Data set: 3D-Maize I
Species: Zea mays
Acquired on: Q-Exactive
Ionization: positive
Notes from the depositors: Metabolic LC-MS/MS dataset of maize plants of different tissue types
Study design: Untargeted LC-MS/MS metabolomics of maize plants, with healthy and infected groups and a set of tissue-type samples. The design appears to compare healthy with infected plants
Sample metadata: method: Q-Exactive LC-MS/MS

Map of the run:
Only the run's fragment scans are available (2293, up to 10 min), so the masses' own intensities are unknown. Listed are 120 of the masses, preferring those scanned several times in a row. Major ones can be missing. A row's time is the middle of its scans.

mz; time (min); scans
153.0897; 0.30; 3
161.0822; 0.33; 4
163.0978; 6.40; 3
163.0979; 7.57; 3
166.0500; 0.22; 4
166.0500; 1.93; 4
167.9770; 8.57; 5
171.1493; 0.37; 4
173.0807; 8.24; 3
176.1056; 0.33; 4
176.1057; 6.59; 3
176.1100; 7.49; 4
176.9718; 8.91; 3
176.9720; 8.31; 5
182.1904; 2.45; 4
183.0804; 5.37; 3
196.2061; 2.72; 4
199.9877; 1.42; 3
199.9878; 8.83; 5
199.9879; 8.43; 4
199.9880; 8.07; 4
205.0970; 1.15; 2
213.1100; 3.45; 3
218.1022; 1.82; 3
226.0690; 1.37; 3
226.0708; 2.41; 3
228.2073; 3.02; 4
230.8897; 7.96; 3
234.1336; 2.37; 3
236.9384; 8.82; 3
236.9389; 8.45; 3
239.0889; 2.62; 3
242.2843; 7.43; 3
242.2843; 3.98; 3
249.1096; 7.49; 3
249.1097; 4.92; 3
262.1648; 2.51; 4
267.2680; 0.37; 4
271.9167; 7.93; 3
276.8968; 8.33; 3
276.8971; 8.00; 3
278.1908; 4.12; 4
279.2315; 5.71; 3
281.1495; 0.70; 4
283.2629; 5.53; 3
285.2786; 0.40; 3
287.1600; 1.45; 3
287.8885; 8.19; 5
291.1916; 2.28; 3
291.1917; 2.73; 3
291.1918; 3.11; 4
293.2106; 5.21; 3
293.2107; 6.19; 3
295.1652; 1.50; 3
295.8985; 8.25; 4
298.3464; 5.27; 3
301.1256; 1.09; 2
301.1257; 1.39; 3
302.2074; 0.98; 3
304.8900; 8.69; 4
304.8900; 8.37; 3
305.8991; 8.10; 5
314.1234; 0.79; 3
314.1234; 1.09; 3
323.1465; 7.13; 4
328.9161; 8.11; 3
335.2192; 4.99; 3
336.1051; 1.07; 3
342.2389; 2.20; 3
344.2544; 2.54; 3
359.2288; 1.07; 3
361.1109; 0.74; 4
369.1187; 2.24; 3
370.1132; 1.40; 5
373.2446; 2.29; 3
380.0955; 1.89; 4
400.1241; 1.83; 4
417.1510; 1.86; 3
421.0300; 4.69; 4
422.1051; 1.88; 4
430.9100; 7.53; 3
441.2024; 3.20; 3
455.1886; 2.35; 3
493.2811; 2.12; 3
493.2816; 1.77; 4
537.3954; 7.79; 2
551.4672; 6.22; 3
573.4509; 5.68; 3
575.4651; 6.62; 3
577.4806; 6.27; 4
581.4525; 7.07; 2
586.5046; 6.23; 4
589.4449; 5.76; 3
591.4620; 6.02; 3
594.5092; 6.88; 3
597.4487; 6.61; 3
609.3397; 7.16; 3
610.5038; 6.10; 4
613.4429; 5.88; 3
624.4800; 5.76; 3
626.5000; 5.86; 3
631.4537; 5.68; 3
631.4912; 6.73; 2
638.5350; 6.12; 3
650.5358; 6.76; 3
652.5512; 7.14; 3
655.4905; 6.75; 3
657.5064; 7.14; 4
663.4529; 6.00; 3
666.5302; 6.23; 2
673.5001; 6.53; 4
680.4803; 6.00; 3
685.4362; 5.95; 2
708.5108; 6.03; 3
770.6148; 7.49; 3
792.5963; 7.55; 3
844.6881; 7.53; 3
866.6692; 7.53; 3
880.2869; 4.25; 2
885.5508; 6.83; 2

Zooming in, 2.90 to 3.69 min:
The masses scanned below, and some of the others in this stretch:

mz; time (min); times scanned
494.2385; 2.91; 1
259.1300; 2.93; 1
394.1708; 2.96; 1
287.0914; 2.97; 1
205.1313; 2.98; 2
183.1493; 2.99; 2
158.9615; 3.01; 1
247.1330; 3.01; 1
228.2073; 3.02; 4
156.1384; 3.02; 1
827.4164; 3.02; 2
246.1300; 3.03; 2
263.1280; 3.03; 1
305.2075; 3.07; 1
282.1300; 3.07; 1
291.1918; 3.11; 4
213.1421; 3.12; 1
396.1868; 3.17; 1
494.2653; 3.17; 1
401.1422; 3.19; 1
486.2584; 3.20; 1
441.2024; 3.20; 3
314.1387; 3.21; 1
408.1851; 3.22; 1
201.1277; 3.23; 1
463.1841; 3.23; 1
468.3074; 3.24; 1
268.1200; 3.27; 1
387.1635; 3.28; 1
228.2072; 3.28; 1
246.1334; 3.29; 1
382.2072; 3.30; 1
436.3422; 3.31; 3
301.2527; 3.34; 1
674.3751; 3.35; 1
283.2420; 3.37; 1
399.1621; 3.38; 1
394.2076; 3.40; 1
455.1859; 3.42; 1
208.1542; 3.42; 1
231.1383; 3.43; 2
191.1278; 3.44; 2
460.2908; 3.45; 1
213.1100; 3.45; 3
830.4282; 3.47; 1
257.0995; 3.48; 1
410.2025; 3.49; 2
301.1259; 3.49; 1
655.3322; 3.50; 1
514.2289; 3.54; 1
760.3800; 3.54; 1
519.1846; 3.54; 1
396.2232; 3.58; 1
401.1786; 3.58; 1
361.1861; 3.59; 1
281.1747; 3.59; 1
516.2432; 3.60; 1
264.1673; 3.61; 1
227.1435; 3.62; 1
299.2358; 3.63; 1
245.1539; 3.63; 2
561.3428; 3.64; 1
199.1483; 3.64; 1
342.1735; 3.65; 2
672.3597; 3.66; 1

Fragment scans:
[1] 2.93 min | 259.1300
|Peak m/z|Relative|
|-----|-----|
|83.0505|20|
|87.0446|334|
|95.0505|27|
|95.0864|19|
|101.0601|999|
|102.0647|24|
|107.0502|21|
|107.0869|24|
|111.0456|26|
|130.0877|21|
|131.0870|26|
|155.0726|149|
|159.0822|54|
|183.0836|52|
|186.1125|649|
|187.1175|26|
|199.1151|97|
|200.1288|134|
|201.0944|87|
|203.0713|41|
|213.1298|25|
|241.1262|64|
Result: By mass alone: 101.0601 C5H9O2+, 87.0446 C4H7O2+. No formula scored well. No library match.

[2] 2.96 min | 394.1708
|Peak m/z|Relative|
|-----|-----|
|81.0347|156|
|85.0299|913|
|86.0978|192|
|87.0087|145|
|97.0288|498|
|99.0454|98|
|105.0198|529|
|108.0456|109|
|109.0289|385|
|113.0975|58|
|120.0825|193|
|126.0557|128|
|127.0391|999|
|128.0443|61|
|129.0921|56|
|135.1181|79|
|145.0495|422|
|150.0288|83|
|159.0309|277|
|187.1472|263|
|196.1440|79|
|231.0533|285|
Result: By mass alone: 127.0391 C6H7O3+, 126.0557 C6H8NO2+, 109.0289 C6H5O2+, 97.0288 C5H5O2+. No formula scored well. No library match.

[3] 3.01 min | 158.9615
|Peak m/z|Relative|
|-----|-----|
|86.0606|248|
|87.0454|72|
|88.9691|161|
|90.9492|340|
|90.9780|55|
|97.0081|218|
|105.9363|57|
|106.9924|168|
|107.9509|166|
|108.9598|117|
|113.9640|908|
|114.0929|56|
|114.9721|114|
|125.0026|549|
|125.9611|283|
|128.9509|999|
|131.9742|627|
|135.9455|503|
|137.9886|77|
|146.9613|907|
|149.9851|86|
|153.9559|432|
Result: Reads as salt cluster ion. Confidence 0.80.

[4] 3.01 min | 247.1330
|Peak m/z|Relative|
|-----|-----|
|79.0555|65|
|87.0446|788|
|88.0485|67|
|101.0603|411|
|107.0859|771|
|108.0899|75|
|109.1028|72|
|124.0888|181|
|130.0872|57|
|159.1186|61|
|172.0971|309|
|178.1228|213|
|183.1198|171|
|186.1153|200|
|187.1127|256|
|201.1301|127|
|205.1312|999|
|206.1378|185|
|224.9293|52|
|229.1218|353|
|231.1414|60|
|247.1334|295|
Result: C15H19O3+; most likely C15H18O3 as [M+H]+. No structure assigned.

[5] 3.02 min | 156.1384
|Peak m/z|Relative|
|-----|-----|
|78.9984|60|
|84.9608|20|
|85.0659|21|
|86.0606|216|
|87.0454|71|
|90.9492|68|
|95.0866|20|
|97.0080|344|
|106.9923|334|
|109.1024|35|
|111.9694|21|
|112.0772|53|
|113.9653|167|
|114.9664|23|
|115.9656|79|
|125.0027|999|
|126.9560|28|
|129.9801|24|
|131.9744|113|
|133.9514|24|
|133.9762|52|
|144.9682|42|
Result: Best ion formula, uncertain: C9H18NO+. May be an in-source fragment.

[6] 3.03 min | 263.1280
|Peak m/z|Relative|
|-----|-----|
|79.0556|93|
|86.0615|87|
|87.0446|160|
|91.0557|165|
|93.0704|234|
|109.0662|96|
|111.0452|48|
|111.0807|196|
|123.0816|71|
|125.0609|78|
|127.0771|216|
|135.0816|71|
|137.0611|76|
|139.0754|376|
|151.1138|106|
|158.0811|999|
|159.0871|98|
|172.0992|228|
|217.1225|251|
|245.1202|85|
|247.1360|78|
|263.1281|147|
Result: Ion formula C15H19O4+; adduct and structure open. Much of the strong signal is not assigned to this ion.

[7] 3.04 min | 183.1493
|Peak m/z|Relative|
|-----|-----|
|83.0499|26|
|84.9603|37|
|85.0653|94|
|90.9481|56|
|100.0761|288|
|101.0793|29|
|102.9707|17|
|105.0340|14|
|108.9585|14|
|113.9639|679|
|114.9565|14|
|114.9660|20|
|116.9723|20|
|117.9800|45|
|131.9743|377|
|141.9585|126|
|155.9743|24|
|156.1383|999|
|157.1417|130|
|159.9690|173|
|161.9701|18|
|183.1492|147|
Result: Ion formula C10H19N2O+; adduct and structure open. A better scan would help confirm this. Much of the strong signal is not assigned to this ion.

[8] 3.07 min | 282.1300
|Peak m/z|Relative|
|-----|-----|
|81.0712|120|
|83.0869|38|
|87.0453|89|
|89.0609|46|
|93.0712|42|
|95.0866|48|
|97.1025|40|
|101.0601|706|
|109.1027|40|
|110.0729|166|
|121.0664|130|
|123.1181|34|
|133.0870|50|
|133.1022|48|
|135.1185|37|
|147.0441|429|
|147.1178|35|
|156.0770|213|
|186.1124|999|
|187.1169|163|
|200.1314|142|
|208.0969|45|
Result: Best ion formula, uncertain: C12H21NNaO5+. Another ion of the same compound would help confirm this. Confidence 0.62.
Fragment ions:
m/z 89.0609 C4H9O2+ (C8H12NNaO3 lost)
m/z 95.0866 C7H11+ (C5H10NNaO5 lost)
m/z 101.0601 C5H9O2+ (C7H12NNaO3 lost)
m/z 133.0870 C6H13O3+ (C6H8NNaO2 lost)
m/z 133.1022 C10H13+
m/z 147.0441 C9H7O2+
m/z 186.1124 C9H16NO3+ (C3H5NaO2 lost)
m/z 208.0969 C11H14NO3+

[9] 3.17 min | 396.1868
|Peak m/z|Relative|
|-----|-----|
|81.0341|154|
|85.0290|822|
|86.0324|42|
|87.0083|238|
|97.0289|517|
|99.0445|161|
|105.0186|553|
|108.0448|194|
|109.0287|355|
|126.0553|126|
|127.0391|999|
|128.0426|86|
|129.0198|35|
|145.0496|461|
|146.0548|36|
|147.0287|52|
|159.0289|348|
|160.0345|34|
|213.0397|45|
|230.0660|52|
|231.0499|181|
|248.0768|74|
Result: C16H30NO10+; most likely C16H26O10 as [M+NH4]+. No structure assigned. Confidence 0.80.
Structure candidates for C16H26O10 [M+NH4]+, most likely first:
0.15 CCCCCCC(=O)OC1OC(COC(=O)CC(=O)O)C(O)C(O)C1O (in silico)
0.85 none of these
Fragment ions:
m/z 81.0341 C5H5O+
m/z 85.0290 C4H5O2+
m/z 87.0083 C3H3O3+
m/z 97.0289 C5H5O2+
m/z 99.0445 C5H7O2+
m/z 105.0186 C3H5O4+
m/z 109.0287 C6H5O2+
m/z 127.0391 C6H7O3+
m/z 145.0496 C6H9O4+
m/z 147.0287 C5H7O5+
m/z 159.0289 C6H7O5+
m/z 213.0397 C9H9O6+
m/z 248.0768 C9H14NO7+ (C7H16O3 lost)

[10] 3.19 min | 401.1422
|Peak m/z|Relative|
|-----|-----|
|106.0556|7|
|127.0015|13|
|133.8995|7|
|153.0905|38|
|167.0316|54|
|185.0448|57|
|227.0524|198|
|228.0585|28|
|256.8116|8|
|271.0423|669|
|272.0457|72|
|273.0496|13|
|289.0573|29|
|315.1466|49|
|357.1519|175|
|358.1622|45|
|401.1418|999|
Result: Comes out with scan 9, and the two masses fit one molecule, C16H26O10, as [M+NH4]+ there and [M+Na]+ here. The ion is then C16H26NaO10+.
Fragment ions:
m/z 153.0905 C9H13O2+
m/z 167.0316 C6H8NaO4+
m/z 185.0448 C8H9O5+
m/z 227.0524 C8H12NaO6+ (C8H14O4 lost)
m/z 271.0423 C9H12NaO8+ (C7H14O2 lost)
m/z 289.0573 C11H13O9+
m/z 357.1519 C15H26NaO8+ (CO2 lost)
m/z 401.1418 C16H26NaO10+ precursor

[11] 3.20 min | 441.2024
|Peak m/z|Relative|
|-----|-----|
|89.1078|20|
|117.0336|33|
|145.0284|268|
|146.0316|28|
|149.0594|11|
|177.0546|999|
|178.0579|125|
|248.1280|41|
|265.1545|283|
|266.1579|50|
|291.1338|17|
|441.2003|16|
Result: C24H28N2O6, seen as [M+H]+. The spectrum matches Diferuloyl putrescine, COc1cc(C=CC(=O)NCCCCNC(=O)C=Cc2ccc(O)c(OC)c2)ccc1O (MSI level 2).
Fragment ions:
m/z 117.0336 C8H5O+
m/z 145.0284 C9H5O2+
m/z 149.0594 C9H9O2+ (piece *C=Cc1ccc(O)c(OC)c1)
m/z 177.0546 C10H9O3+ feruloyl acylium
m/z 248.1280 C14H18NO3+ (piece *CCCCNC(=O)C=Cc1ccc(O)c(OC)c1)
m/z 265.1545 C14H21N2O3+ (piece *NCCCCNC(=O)C=Cc1ccc(O)c(OC)c1)
m/z 291.1338 C15H19N2O4+ (piece *C(=O)NCCCCNC(=O)C=Cc1ccc(O)c(OC)c1)
m/z 441.2003 C24H29N2O6+ precursor

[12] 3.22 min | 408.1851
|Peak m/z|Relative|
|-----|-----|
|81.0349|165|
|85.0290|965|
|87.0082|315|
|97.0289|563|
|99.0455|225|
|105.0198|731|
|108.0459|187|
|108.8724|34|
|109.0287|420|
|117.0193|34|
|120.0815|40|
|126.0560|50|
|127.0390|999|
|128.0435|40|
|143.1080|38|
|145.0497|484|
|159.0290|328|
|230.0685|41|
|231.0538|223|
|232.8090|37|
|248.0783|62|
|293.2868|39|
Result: C17H30NO10+; most likely C17H26O10 as [M+NH4]+. No structure assigned. Confidence 0.86.
Fragment ions:
m/z 85.0290 C4H5O2+
m/z 87.0082 C3H3O3+
m/z 97.0289 C5H5O2+
m/z 109.0287 C6H5O2+
m/z 127.0390 C6H7O3+
m/z 145.0497 C6H9O4+
m/z 159.0290 C6H7O5+

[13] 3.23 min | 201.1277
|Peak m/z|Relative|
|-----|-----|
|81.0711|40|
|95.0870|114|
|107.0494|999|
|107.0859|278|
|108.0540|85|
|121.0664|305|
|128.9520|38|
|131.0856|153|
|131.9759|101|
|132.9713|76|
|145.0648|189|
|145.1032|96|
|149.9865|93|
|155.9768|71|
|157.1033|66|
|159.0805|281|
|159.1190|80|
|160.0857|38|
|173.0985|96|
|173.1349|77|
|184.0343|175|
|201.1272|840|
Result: Best ion formula, uncertain: C14H17O+. May be an in-source fragment. Confidence 0.66.
Fragment ions:
m/z 107.0494 C7H7O+ (C7H10 lost)
m/z 107.0859 C8H11+ (C6H6O lost)
m/z 131.0856 C10H11+ (C4H6O lost)
m/z 145.0648 C10H9O+ (C4H8 lost)
m/z 159.0805 C11H11O+ (C3H6 lost)
m/z 201.1272 C14H17O+ precursor

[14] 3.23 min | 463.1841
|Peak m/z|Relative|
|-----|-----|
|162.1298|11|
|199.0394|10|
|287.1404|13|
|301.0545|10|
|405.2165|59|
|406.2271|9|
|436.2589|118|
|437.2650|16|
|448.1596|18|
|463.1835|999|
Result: Elutes with scan 11, and together they fit one molecule, C24H28N2O6, as [M+H]+ there and [M+Na]+ here. So this ion is probably C24H28N2NaO6+.

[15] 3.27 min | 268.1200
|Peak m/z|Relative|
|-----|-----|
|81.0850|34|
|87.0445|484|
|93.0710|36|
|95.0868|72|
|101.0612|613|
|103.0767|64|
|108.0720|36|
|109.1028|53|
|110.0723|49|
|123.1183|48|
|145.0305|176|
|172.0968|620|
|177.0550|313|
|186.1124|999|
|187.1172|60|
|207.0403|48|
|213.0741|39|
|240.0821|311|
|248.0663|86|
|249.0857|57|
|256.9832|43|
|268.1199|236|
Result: Best ion formula, uncertain: C13H18NO5+. Confidence 0.65.
Fragment ions:
m/z 87.0445 C4H7O2+ (C9H11NO3 lost)
m/z 95.0868 C7H11+ (C6H7NO5 lost)
m/z 172.0968 C8H14NO3+ (C5H4O2 lost)
m/z 177.0550 C10H9O3+ (C3H9NO2 lost)
m/z 186.1124 C9H16NO3+ (C4H2O2 lost)
m/z 268.1199 C13H18NO5+ precursor

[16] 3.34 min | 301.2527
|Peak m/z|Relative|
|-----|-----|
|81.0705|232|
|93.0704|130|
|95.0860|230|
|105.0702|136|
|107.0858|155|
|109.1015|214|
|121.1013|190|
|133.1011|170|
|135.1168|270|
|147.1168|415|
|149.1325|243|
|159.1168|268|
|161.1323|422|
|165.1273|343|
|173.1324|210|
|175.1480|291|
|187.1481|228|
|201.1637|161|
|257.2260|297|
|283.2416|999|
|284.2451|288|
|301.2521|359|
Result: Ion formula C21H33O+; adduct and structure open. Confidence 1.00. Likely class: Steroids and steroid derivatives.
Fragment ions:
m/z 81.0705 C6H9+
m/z 93.0704 C7H9+
m/z 95.0860 C7H11+
m/z 105.0702 C8H9+ (C13H24O lost)
m/z 107.0858 C8H11+ (C13H22O lost)
m/z 109.1015 C8H13+ (C13H20O lost)
m/z 121.1013 C9H13+ (C12H20O lost)
m/z 133.1011 C10H13+ (C11H20O lost)
m/z 135.1168 C10H15+ (C11H18O lost)
m/z 147.1168 C11H15+ (C10H18O lost)
m/z 149.1325 C11H17+ (C10H16O lost)
m/z 159.1168 C12H15+ (C9H18O lost)
m/z 161.1323 C12H17+ (C9H16O lost)
m/z 165.1273 C11H17O+ (C10H16 lost)
m/z 173.1324 C13H17+ (C8H16O lost)
m/z 175.1480 C13H19+ (C8H14O lost)
m/z 187.1481 C14H19+ (C7H14O lost)
m/z 201.1637 C15H21+ (C6H12O lost)
m/z 301.2521 C21H33O+ precursor

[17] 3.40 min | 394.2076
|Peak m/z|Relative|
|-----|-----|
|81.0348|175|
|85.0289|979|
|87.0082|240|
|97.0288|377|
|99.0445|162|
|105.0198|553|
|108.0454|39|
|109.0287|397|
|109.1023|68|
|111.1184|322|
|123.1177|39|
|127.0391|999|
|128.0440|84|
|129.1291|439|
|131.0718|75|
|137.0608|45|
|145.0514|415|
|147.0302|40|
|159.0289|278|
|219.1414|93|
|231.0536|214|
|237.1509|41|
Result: By mass alone: 145.0514 C7H5N4+, 127.0391 C6H7O3+, 109.0287 C6H5O2+, 99.0445 C5H7O2+, 97.0288 C5H5O2+, 87.0082 C3H3O3+, 85.0289 C4H5O2+. No formula scored well. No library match.

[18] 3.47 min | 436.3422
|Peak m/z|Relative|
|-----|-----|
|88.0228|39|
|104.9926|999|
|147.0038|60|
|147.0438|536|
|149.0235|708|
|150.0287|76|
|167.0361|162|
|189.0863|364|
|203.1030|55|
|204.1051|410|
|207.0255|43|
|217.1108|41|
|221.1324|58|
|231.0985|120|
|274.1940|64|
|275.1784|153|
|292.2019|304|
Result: Best ion formula, uncertain: C26H46NO4+. Much of the strong signal is not assigned to this ion.

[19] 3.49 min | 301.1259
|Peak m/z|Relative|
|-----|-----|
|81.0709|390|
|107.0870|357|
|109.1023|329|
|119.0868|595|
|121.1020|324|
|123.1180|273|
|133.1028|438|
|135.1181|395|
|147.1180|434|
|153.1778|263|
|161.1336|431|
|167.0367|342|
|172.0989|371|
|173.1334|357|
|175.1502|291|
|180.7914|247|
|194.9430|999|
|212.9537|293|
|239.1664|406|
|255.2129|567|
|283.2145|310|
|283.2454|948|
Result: By mass alone: 173.1334 C13H17+, 121.1020 C9H13+. No formula scored well. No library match.

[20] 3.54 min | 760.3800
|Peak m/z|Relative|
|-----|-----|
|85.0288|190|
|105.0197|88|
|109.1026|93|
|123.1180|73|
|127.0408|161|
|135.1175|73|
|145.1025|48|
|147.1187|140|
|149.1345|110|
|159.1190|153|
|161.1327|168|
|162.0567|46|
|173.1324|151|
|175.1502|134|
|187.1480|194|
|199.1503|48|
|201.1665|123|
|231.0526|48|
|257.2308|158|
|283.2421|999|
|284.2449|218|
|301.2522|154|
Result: By mass alone: 173.1324 C13H17+, 161.1327 C12H17+, 135.1175 C10H15+, 85.0288 C4H5O2+. No formula scored well. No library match.

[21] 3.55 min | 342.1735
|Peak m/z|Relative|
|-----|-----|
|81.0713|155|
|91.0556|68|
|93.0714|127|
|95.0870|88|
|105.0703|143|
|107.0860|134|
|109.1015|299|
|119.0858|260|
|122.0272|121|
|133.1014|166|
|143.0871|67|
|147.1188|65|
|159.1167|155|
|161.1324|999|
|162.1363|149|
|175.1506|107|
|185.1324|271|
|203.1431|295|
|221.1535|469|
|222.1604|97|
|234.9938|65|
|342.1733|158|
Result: C17H28NO4S+; most likely C17H27NO4S as [M+H]+. No structure assigned. Confidence 0.83.
Fragment ions:
m/z 105.0703 C8H9+
m/z 107.0860 C8H11+
m/z 109.1015 C8H13+
m/z 119.0858 C9H11+
m/z 122.0272 C3H8NO2S+
m/z 133.1014 C10H13+
m/z 159.1167 C12H15+ (C5H13NO4S lost)
m/z 161.1324 C12H17+ (C5H11NO4S lost)
m/z 185.1324 C14H17+
m/z 203.1431 C14H19O+ (C3H9NO3S lost)
m/z 221.1535 C14H21O2+ (C3H7NO2S lost)
m/z 342.1733 C17H28NO4S+ precursor

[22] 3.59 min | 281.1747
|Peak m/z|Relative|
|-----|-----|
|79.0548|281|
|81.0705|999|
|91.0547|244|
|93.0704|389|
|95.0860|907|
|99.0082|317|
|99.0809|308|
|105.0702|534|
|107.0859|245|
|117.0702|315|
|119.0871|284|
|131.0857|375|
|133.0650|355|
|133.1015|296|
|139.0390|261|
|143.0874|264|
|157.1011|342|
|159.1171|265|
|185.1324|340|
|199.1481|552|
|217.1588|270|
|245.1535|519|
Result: [M+H]+, C16H24O4, CC1CCCC=CC2CC(O)CC2C(O)C=CC(=O)O1, 12,15-dihydroxy-7-methyl-8-oxabicyclo[11.3.0]hexadeca-2,10-dien-9-one [level 2] Regioisomers cannot be ruled out by MS2. Class: Phenylpropanoids and polyketides > Macrolides and analogues.
Fragment ions:
m/z 79.0548 C6H7+
m/z 81.0705 C6H9+
m/z 91.0547 C7H7+ (C9H18O4 lost)
m/z 93.0704 C7H9+ (C9H16O4 lost)
m/z 95.0860 C7H11+ (C9H14O4 lost)
m/z 99.0082 C4H3O3+ (C12H22O lost)
m/z 99.0809 C6H11O+ (C10H14O3 lost)
m/z 105.0702 C8H9+ (C8H16O4 lost)
m/z 107.0859 C8H11+ (C8H14O4 lost)
m/z 117.0702 C9H9+ (C7H16O4 lost)
m/z 131.0857 C10H11+ (C6H14O4 lost)
m/z 133.0650 C9H9O+ (C7H16O3 lost)
m/z 133.1015 C10H13+ (C6H12O4 lost)
m/z 139.0390 C7H7O3+ (C9H18O lost)
m/z 159.1171 C12H15+ (C4H10O4 lost)
m/z 185.1324 C14H17+
m/z 199.1481 C15H19+
m/z 217.1588 C15H21O+ (CH2O2 + H2O lost)
m/z 245.1535 C16H21O2+ (2 H2O lost)

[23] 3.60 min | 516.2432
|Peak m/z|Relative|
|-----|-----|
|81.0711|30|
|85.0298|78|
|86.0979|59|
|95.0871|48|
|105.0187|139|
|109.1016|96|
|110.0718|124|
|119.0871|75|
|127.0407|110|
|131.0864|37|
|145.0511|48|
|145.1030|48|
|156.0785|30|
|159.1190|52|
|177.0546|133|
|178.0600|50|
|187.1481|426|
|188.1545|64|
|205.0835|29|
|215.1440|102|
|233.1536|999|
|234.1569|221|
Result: C24H38NO11+; most likely C24H34O11 as [M+NH4]+. No structure assigned. A better scan would help confirm this. Confidence 0.90.
Fragment ions:
m/z 105.0187 C3H5O4+
m/z 109.1016 C8H13+
m/z 177.0546 C10H9O3+
m/z 187.1481 C14H19+
m/z 215.1440 C15H19O+
m/z 233.1536 C15H21O2+

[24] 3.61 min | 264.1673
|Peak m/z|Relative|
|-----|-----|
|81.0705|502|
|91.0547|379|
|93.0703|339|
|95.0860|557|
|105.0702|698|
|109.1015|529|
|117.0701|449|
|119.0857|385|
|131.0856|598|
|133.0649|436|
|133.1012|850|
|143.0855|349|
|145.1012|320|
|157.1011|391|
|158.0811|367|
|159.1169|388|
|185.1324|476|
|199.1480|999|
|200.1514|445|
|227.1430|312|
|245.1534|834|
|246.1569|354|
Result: Likely CC1CCCC=CC2CC(O)CC2C(O)C=CC(=O)O1 (C16H24O4, [M+H-H2O]+). The selected precursor is its M+1 isotope peak. Confidence 0.77.

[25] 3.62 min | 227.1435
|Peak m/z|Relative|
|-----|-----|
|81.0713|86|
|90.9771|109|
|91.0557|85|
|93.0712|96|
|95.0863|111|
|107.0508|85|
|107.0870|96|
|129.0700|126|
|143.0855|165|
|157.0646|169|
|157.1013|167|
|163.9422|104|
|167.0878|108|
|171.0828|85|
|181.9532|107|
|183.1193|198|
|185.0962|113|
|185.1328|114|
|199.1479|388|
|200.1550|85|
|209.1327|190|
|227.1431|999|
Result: Ion formula C16H19O+; adduct and structure open.

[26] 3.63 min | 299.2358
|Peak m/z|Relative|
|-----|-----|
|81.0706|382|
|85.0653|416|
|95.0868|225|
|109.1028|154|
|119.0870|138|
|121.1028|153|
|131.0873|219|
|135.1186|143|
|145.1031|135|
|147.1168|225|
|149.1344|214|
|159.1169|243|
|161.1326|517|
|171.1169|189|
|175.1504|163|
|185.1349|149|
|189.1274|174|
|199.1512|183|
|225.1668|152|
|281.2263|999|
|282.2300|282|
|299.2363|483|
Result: Mass differences fit H2O to 281.2263. Formula candidates: C21H31O+ 0.81. Under C21H31O+: peaks explained: 281.2263 C21H29+, 189.1274 C13H17O+, 171.1169 C13H15+, 161.1326 C12H17+, 159.1169 C12H15+, 147.1168 C11H15+, 85.0653 C5H9O+, 81.0706 C6H9+. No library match.

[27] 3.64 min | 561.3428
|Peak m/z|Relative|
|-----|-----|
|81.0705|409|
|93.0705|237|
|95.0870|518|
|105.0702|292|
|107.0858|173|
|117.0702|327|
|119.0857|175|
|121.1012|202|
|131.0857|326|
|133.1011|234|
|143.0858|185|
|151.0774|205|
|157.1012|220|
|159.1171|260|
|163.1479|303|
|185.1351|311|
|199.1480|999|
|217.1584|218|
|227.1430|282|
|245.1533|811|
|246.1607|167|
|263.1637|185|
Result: Comes out with scan 22, and together they fit one molecule, C16H24O4, as [M+H]+ there and [2M+H]+ here. So this ion is probably C32H49O8+.
Structure candidates for C16H24O4 [2M+H]+, most likely first:
0.25 CC1CCCC=CC2CC(O)CC2C(O)C=CC(=O)O1
0.05 CC1CCCC=CC2CC(O)CC2(O)CC=CC(=O)O1
0.04 6alpha-hydroxybrefeldin C, CC1CCCC=CC2CCC(O)C2C(O)C=CC(=O)O1
0.04 4-epi-8alpha-hydroxy-15-epi-brefeldin C, CC1CCCC=CC2C(O)CCC2C(O)C=CC(=O)O1
0.62 none of these
Fragment ions:
m/z 81.0705 C6H9+
m/z 93.0705 C7H9+
m/z 105.0702 C8H9+
m/z 107.0858 C8H11+
m/z 117.0702 C9H9+
m/z 119.0857 C9H11+
m/z 121.1012 C9H13+
m/z 131.0857 C10H11+
m/z 133.1011 C10H13+
m/z 143.0858 C11H11+
m/z 157.1012 C12H13+
m/z 159.1171 C12H15+
m/z 163.1479 C12H19+
m/z 199.1480 C15H19+
m/z 217.1584 C15H21O+
m/z 227.1430 C16H19O+

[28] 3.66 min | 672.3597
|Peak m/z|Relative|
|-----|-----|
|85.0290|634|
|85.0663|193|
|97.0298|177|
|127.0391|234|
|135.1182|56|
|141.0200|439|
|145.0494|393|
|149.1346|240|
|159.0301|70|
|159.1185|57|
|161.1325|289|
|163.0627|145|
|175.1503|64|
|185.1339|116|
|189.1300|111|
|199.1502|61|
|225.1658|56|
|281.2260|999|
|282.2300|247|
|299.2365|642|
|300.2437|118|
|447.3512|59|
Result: C33H54NO13+; most likely C33H50O13 as [M+NH4]+. No structure assigned.

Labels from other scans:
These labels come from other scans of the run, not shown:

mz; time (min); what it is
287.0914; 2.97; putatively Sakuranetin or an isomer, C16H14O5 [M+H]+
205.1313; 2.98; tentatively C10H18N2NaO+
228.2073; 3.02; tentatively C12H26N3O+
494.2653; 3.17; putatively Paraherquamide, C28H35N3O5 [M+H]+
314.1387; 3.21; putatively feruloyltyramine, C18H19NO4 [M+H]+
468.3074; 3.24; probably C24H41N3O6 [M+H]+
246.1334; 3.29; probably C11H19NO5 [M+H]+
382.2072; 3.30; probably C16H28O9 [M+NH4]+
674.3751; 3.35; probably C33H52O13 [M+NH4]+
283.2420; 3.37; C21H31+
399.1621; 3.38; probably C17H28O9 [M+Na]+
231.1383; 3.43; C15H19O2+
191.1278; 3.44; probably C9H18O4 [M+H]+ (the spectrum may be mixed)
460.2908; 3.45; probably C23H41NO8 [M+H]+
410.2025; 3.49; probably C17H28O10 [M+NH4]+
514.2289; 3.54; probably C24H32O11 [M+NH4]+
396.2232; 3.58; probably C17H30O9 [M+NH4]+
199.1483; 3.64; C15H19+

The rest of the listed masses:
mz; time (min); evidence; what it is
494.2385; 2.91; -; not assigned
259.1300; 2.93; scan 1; not assigned
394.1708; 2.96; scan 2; not assigned
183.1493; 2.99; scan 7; probably C10H19N2O+ (the spectrum may be mixed)
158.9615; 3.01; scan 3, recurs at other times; probably a salt cluster ion (perhaps background, or a peak's tail)
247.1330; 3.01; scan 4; probably C15H18O3 [M+H]+
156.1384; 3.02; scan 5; tentatively C9H18NO+
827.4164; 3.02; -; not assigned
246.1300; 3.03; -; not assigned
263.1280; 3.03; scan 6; probably C15H19O4+ (the spectrum may be mixed)
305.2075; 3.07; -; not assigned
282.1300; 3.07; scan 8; tentatively C12H21NNaO5+
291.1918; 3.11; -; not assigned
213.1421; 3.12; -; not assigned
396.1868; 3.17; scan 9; probably C16H26O10 [M+NH4]+
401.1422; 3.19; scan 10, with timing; probably [M+Na]+ of the molecule that gives 396.1868 (C16H26O10)
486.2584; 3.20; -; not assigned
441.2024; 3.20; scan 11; putatively Diferuloyl putrescine, C24H28N2O6 [M+H]+
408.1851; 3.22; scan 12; probably C17H26O10 [M+NH4]+
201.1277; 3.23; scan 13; tentatively C14H17O+
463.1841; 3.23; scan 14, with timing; probably [M+Na]+ of the molecule that gives 441.2024 (putatively Diferuloyl putrescine)
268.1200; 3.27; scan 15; tentatively C13H18NO5+
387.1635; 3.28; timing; probably [M+Na]+ of the molecule that gives 382.2072 (C16H28O9)
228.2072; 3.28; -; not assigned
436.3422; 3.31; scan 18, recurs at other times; tentatively C26H46NO4+ (the spectrum may be mixed) (perhaps background, or a peak's tail)
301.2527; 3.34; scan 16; C21H33O+
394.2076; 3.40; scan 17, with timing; probably [M+NH4]+ of the molecule that gives 399.1621 (C17H28O9)
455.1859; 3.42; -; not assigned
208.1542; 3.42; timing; probably [M+NH4]+ of the molecule that gives 191.1278 (C9H18O4)
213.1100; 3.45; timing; probably [M+Na]+ of the molecule that gives 191.1278 (C9H18O4)
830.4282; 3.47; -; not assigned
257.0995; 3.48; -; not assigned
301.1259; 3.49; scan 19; not assigned
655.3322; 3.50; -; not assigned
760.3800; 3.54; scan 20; not assigned
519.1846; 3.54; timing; probably [M+Na]+ of the molecule that gives 514.2289 (C24H32O11)
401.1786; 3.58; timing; probably [M+Na]+ of the molecule that gives 396.2232 (C17H30O9)
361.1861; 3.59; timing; probably [M+H-H2O]+ of the molecule that gives 396.2232 (C17H30O9)
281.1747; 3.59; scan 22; putatively 12,15-dihydroxy-7-methyl-8-oxabicyclo[11.3.0]hexadeca-2,10-dien-9-one, C16H24O4 [M+H]+
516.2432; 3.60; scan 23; probably C24H34O11 [M+NH4]+
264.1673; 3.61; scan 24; perhaps an isotope peak of C16H23O3+
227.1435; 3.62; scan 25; probably C16H19O+
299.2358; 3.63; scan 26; not assigned
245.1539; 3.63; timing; probably [M+H-2H2O]+ of the molecule that gives 281.1747 (C16H24O4)
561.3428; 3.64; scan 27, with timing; probably [2M+H]+ of the molecule that gives 281.1747 (C16H24O4)
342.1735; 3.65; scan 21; probably C17H27NO4S [M+H]+
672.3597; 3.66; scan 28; probably C33H50O13 [M+NH4]+

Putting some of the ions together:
- At 3.17 min, 2 masses probably come from one molecule, C16H26O10: 396.1868 [M+NH4]+ and 401.1422 [M+Na]+.
- At 3.20 min, 2 masses probably come from one molecule, putatively Diferuloyl putrescine (C24H28N2O6): 441.2024 [M+H]+ and 463.1841 [M+Na]+.
- At 3.30 min, 2 masses probably come from one molecule, C16H28O9: 382.2072 [M+NH4]+ and 387.1635 [M+Na]+.
- At 3.38 min, 2 masses probably come from one molecule, C17H28O9: 399.1621 [M+Na]+ and 394.2076 [M+NH4]+.
- At 3.44 min, 3 masses probably come from one molecule, C9H18O4: 191.1278 [M+H]+, 213.1100 [M+Na]+ and 208.1542 [M+NH4]+.
- At 3.54 min, 2 masses probably come from one molecule, C24H32O11: 514.2289 [M+NH4]+ and 519.1846 [M+Na]+.
- At 3.58 min, 3 masses probably come from one molecule, C17H30O9: 396.2232 [M+NH4]+, 401.1786 [M+Na]+ and 361.1861 [M+H-H2O]+.
- At 3.59 min, 3 masses probably come from one molecule, putatively 12,15-dihydroxy-7-methyl-8-oxabicyclo[11.3.0]hexadeca-2,10-dien-9-one (C16H24O4): 281.1747 [M+H]+, 245.1539 [M+H-2H2O]+ and 561.3428 [2M+H]+.